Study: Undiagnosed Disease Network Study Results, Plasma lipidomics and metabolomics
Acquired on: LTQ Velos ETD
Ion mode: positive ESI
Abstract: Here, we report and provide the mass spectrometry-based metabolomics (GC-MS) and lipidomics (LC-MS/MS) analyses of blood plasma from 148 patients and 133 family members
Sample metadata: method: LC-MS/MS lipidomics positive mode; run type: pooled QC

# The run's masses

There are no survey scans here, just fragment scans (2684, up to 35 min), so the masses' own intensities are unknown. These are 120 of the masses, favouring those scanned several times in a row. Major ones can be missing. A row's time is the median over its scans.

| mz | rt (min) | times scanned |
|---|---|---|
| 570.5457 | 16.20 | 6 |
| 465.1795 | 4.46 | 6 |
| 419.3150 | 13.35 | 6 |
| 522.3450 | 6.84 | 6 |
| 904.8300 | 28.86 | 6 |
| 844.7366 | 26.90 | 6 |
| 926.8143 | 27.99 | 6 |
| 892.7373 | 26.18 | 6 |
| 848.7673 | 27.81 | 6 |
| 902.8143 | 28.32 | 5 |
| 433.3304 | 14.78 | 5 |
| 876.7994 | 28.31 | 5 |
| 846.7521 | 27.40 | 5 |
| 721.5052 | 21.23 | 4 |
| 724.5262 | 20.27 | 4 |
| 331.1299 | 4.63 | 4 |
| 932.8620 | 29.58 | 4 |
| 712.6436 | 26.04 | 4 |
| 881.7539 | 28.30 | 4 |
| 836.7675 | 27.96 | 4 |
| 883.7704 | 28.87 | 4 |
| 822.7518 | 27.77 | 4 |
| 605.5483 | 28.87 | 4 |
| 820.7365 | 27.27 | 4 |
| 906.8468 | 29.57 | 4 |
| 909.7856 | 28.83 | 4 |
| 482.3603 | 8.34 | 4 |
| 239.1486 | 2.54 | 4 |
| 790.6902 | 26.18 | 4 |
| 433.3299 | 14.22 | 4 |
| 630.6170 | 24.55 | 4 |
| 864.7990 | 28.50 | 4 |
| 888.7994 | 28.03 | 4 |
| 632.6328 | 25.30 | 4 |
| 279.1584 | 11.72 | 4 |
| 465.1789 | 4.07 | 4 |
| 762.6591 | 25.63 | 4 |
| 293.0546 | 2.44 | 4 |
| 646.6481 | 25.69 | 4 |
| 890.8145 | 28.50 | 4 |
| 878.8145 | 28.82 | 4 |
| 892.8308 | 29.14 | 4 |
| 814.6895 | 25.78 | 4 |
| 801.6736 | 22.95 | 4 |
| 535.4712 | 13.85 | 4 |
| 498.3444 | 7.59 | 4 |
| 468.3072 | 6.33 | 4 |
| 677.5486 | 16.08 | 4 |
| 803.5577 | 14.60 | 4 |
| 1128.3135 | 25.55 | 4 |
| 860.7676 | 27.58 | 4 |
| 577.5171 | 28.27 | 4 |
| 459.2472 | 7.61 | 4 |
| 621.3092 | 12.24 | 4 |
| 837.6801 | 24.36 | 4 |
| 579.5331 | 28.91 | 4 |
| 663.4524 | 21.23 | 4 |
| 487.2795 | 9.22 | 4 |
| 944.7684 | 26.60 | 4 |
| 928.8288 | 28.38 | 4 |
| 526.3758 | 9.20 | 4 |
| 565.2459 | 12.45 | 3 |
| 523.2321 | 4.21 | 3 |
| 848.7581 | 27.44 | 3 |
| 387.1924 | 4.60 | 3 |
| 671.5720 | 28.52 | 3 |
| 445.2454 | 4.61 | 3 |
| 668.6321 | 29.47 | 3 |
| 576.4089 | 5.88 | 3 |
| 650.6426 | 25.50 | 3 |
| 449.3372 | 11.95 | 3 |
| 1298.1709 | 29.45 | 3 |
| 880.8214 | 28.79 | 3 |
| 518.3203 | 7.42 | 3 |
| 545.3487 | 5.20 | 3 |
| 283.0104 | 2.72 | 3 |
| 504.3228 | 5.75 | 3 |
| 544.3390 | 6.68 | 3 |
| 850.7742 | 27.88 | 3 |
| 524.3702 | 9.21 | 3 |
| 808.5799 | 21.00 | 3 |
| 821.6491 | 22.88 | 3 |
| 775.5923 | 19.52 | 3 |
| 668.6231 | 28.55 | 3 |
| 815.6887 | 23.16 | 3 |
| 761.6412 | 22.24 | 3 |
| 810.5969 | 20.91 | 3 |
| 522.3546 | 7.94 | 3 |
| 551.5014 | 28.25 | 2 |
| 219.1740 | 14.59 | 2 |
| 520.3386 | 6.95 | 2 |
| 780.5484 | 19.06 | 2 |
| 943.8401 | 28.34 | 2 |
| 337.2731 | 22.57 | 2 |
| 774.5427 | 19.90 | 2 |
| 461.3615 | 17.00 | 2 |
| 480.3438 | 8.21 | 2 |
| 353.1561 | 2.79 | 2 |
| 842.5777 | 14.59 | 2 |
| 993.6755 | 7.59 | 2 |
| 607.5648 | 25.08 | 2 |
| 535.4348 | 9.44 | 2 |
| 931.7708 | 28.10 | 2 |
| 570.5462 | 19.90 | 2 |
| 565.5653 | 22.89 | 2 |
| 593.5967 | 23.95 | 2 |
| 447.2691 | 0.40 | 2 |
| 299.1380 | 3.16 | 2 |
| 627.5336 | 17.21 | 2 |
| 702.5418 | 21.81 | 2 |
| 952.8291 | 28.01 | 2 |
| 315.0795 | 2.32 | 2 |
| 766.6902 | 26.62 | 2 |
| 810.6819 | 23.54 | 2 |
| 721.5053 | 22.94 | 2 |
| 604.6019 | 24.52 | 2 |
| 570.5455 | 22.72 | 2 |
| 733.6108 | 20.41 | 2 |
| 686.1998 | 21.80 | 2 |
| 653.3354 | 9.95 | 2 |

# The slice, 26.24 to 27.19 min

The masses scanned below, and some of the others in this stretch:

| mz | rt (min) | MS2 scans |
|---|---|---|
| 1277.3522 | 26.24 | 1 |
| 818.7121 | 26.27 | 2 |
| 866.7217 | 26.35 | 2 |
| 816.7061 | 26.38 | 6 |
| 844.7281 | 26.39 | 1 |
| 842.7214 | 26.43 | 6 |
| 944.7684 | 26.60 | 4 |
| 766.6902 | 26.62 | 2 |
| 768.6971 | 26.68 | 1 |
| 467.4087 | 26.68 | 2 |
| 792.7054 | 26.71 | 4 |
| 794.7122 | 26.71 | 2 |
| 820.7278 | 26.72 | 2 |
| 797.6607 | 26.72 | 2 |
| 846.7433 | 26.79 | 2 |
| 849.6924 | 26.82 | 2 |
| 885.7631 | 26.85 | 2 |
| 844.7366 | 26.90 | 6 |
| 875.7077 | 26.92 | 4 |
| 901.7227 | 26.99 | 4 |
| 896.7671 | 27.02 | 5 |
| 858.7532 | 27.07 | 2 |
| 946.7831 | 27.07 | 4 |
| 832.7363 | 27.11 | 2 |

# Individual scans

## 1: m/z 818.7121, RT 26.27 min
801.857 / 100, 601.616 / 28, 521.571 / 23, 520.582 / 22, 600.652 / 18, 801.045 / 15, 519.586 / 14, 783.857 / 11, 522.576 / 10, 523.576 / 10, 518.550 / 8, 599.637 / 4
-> Tentative composition C51H94NO6+. The selected precursor is its M+2 isotope peak.

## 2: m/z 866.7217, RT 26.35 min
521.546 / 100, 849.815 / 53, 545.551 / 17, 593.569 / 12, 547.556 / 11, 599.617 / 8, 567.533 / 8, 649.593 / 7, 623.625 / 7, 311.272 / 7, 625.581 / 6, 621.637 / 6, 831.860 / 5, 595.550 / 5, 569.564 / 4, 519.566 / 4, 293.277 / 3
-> Tentative composition C55H96NO6+.

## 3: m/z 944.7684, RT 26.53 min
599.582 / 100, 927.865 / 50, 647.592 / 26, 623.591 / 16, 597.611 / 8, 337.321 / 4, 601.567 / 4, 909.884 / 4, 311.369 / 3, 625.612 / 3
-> Tentative composition C61H102NO6+. A better scan would help confirm this. (p = 0.88).
Peak formulas, by exact mass: 601.567 C44H73+

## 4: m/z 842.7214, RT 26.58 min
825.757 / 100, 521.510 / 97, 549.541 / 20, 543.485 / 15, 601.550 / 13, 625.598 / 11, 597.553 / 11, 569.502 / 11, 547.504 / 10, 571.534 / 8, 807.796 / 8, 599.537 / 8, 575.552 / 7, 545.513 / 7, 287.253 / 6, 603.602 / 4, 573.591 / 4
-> Tentative composition C53H96NO6+.

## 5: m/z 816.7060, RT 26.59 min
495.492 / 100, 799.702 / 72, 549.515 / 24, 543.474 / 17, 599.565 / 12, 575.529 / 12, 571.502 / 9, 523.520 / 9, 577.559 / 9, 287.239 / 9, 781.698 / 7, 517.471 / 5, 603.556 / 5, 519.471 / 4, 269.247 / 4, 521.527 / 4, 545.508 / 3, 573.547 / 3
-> Tentative composition C51H94NO6+. (p = 0.88).
Peak formulas, by exact mass: 799.702 C51H93NO5+•; 603.556 C36H75O6+; 599.565 C40H73NO2+•; 575.529 C37H69NO3+•; 543.474 C36H63O3+; 495.492 C36H63+; 269.247 C17H33O2+

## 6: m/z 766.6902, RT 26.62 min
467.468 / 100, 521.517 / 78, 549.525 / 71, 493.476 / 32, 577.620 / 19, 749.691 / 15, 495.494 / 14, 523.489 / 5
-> Tentative composition C47H92NO6+. A better scan would help confirm this. (p = 0.75).
Peak formulas, by exact mass: 549.525 C36H69O3+

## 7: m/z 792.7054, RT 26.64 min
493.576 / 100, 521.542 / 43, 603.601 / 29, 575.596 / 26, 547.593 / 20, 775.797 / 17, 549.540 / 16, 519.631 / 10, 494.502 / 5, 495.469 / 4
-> Tentative composition C49H94NO6+.

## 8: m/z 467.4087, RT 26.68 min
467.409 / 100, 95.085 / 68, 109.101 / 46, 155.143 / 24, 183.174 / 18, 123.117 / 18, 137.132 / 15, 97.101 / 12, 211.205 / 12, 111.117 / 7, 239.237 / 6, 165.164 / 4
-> Tentative composition C29H55O4+. (p = 0.66). Likely class: Glycerolipids.
Peak formulas, by exact mass: 467.409 C29H55O4+ (precursor); 239.237 C16H31O+; 211.205 C14H27O+; 183.174 C12H23O+; 165.164 C12H21+; 155.143 C10H19O+; 137.132 C10H17+; 123.117 C9H15+; 111.117 C8H15+; 109.101 C8H13+; 97.101 C7H13+; 95.085 C7H11+

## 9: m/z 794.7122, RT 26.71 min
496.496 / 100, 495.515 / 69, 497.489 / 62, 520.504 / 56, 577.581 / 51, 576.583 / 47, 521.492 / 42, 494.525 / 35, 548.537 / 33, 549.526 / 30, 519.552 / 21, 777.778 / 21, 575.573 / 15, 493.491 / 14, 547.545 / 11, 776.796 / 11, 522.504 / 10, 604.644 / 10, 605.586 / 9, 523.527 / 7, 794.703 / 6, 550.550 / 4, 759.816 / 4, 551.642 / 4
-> Tentative composition C49H94NO6+. The selected precursor is its M+2 isotope peak.

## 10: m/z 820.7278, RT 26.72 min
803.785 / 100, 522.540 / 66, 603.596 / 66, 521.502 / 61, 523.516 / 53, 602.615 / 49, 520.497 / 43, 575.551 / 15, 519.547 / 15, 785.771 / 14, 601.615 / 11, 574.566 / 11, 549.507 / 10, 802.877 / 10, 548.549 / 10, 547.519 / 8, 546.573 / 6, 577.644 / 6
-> Tentative composition C51H96NO6+. The selected precursor is its M+2 isotope peak.

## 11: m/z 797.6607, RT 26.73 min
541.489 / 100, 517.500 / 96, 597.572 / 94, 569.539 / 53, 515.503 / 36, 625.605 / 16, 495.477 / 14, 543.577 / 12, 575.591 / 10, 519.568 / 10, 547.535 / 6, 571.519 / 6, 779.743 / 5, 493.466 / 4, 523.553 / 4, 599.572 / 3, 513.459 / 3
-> Composition C49H90NaO6+; not identified further. A better scan would help confirm this.

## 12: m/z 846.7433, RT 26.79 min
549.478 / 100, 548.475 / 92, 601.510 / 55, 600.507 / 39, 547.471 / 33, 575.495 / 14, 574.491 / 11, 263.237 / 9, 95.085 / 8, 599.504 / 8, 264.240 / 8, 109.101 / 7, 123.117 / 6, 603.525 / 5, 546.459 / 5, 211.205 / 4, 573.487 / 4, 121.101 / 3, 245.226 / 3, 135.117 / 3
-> Composition C53H98NO6+; not identified further. The selected precursor is its M+2 isotope peak.

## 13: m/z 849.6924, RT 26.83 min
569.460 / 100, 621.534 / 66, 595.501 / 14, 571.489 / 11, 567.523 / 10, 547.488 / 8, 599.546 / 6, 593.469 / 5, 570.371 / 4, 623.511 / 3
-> Composition C53H94NaO6+; not identified further. Another ion of the same compound would help confirm this.

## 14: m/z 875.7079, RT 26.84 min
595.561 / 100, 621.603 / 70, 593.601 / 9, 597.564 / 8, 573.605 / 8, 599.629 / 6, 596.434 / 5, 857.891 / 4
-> Composition C55H96NaO6+; not identified further. A better scan would help confirm this.

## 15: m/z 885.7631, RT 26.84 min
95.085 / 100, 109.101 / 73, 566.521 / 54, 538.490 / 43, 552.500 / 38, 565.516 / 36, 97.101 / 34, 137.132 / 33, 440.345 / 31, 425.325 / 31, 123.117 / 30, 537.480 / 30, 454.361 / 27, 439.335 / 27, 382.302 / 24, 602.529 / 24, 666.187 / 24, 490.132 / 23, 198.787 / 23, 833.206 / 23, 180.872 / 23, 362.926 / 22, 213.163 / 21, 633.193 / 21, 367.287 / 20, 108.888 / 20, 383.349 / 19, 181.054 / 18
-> Tentative composition C55H101N2O6+. Another ion of the same compound would help confirm this.

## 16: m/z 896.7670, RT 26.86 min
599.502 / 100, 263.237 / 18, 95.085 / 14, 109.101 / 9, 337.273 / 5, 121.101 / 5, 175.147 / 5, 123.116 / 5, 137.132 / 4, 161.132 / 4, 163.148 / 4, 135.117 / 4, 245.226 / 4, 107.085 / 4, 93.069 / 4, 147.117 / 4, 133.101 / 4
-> Lipid: TG 54:6 (C57H98O6, [M+NH4]+).
Peak formulas, by exact mass: 599.502 C39H67O4+; 337.273 C21H37O3+; 263.237 C18H31O+; 175.147 C13H19+; 163.148 C12H19+; 161.132 C12H17+; 137.132 C10H17+; 135.117 C10H15+; 123.116 C9H15+; 121.101 C9H13+; 109.101 C8H13+; 95.085 C7H11+

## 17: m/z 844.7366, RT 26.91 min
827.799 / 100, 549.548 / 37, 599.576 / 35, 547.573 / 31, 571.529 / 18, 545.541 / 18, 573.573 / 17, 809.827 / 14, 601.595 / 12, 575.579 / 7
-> Tentative composition C53H98NO6+.

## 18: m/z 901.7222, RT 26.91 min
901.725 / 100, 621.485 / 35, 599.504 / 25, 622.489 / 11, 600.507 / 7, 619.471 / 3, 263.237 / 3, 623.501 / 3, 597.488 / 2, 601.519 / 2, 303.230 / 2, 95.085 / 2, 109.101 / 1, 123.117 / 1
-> Elutes with scan 16, and together they fit one molecule, C57H98O6, as [M+NH4]+ there and [M+Na]+ here. The ion is then C57H98NaO6+.
Peak formulas, by exact mass: 901.725 C57H98NaO6+ (precursor); 601.519 C39H69O4+; 599.504 C39H67O4+; 597.488 C39H65O4+; 303.230 C18H32NaO2+; 263.237 C18H31O+; 95.085 C7H11+

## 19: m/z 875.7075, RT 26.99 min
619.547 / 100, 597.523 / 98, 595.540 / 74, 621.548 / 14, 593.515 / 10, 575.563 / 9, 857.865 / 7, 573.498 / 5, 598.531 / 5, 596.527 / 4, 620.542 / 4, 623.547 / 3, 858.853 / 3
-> Composition C55H96NaO6+; not identified further. A better scan would help confirm this. (p = 0.96).
Peak formulas, by exact mass: 595.540 C39H72NaO2+; 593.515 C37H69O5+; 573.498 C39H66NaO+

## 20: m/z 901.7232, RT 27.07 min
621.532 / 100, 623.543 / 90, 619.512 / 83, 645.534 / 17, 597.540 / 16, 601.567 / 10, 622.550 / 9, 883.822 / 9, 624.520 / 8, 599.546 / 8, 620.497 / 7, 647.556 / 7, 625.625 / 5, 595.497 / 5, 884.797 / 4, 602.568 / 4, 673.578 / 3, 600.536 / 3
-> This mass peaks at the same time as that of scan 16, and the two masses fit one molecule, C57H98O6, as [M+NH4]+ there and [M+Na]+ here. That would make the ion C57H98NaO6+.

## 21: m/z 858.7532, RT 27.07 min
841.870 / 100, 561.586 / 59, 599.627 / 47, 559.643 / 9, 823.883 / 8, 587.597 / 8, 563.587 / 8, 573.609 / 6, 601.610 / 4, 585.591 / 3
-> Composition C54H100NO6+; not identified further. A better scan would help confirm this.

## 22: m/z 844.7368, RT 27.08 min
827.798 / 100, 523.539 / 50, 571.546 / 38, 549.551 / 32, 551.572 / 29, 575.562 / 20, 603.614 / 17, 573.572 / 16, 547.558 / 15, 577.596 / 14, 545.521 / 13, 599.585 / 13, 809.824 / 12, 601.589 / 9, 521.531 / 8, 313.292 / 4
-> Tentative composition C53H98NO6+.

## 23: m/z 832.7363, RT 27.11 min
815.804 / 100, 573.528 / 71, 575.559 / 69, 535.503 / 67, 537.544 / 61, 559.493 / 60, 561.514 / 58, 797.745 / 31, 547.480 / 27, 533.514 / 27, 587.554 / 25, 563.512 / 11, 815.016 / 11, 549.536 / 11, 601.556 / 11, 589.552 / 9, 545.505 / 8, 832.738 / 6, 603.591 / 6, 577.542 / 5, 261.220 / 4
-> Tentative composition C52H98NO6+.

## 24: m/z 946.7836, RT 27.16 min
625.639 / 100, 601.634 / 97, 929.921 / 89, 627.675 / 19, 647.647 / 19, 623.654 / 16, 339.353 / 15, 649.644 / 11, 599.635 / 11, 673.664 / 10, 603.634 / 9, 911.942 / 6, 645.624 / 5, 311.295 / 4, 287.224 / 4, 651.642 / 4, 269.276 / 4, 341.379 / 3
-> Tentative composition C61H104NO6+.

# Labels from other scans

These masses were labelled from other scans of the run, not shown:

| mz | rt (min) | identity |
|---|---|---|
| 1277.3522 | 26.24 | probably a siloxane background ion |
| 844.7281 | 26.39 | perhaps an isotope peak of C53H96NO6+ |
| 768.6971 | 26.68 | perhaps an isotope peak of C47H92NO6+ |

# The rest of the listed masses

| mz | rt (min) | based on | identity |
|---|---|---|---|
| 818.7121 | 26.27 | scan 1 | perhaps an isotope peak of C51H94NO6+ |
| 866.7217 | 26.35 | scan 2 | tentatively C55H96NO6+ |
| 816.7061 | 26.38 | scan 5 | tentatively C51H94NO6+ |
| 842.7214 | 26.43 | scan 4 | tentatively C53H96NO6+ |
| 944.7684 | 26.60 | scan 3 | tentatively C61H102NO6+ |
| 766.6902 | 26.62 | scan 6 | tentatively C47H92NO6+ |
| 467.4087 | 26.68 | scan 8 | tentatively C29H55O4+ |
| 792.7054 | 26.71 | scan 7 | tentatively C49H94NO6+ |
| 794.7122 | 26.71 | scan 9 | perhaps an isotope peak of C49H94NO6+ |
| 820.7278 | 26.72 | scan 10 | perhaps an isotope peak of C51H96NO6+ |
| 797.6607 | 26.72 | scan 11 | probably C49H90NaO6+ |
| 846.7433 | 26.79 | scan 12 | perhaps an isotope peak of C53H98NO6+ |
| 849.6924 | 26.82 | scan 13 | probably C53H94NaO6+ |
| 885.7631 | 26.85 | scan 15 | tentatively C55H101N2O6+ |
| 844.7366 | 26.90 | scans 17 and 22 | tentatively C53H98NO6+ |
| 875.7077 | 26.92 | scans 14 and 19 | probably C55H96NaO6+ |
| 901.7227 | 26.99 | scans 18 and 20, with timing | probably [M+Na]+ of the molecule that gives 896.7671 (TG 54:6) |
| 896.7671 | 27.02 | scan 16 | TG 54:6, C57H98O6 [M+NH4]+ |
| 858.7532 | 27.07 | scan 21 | probably C54H100NO6+ |
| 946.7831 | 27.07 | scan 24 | tentatively C61H104NO6+ |
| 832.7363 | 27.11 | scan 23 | tentatively C52H98NO6+ |

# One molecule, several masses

- At 27.02 min, 2 masses probably come from one molecule, TG 54:6 (C57H98O6): 896.7671 [M+NH4]+ and 901.7227 [M+Na]+.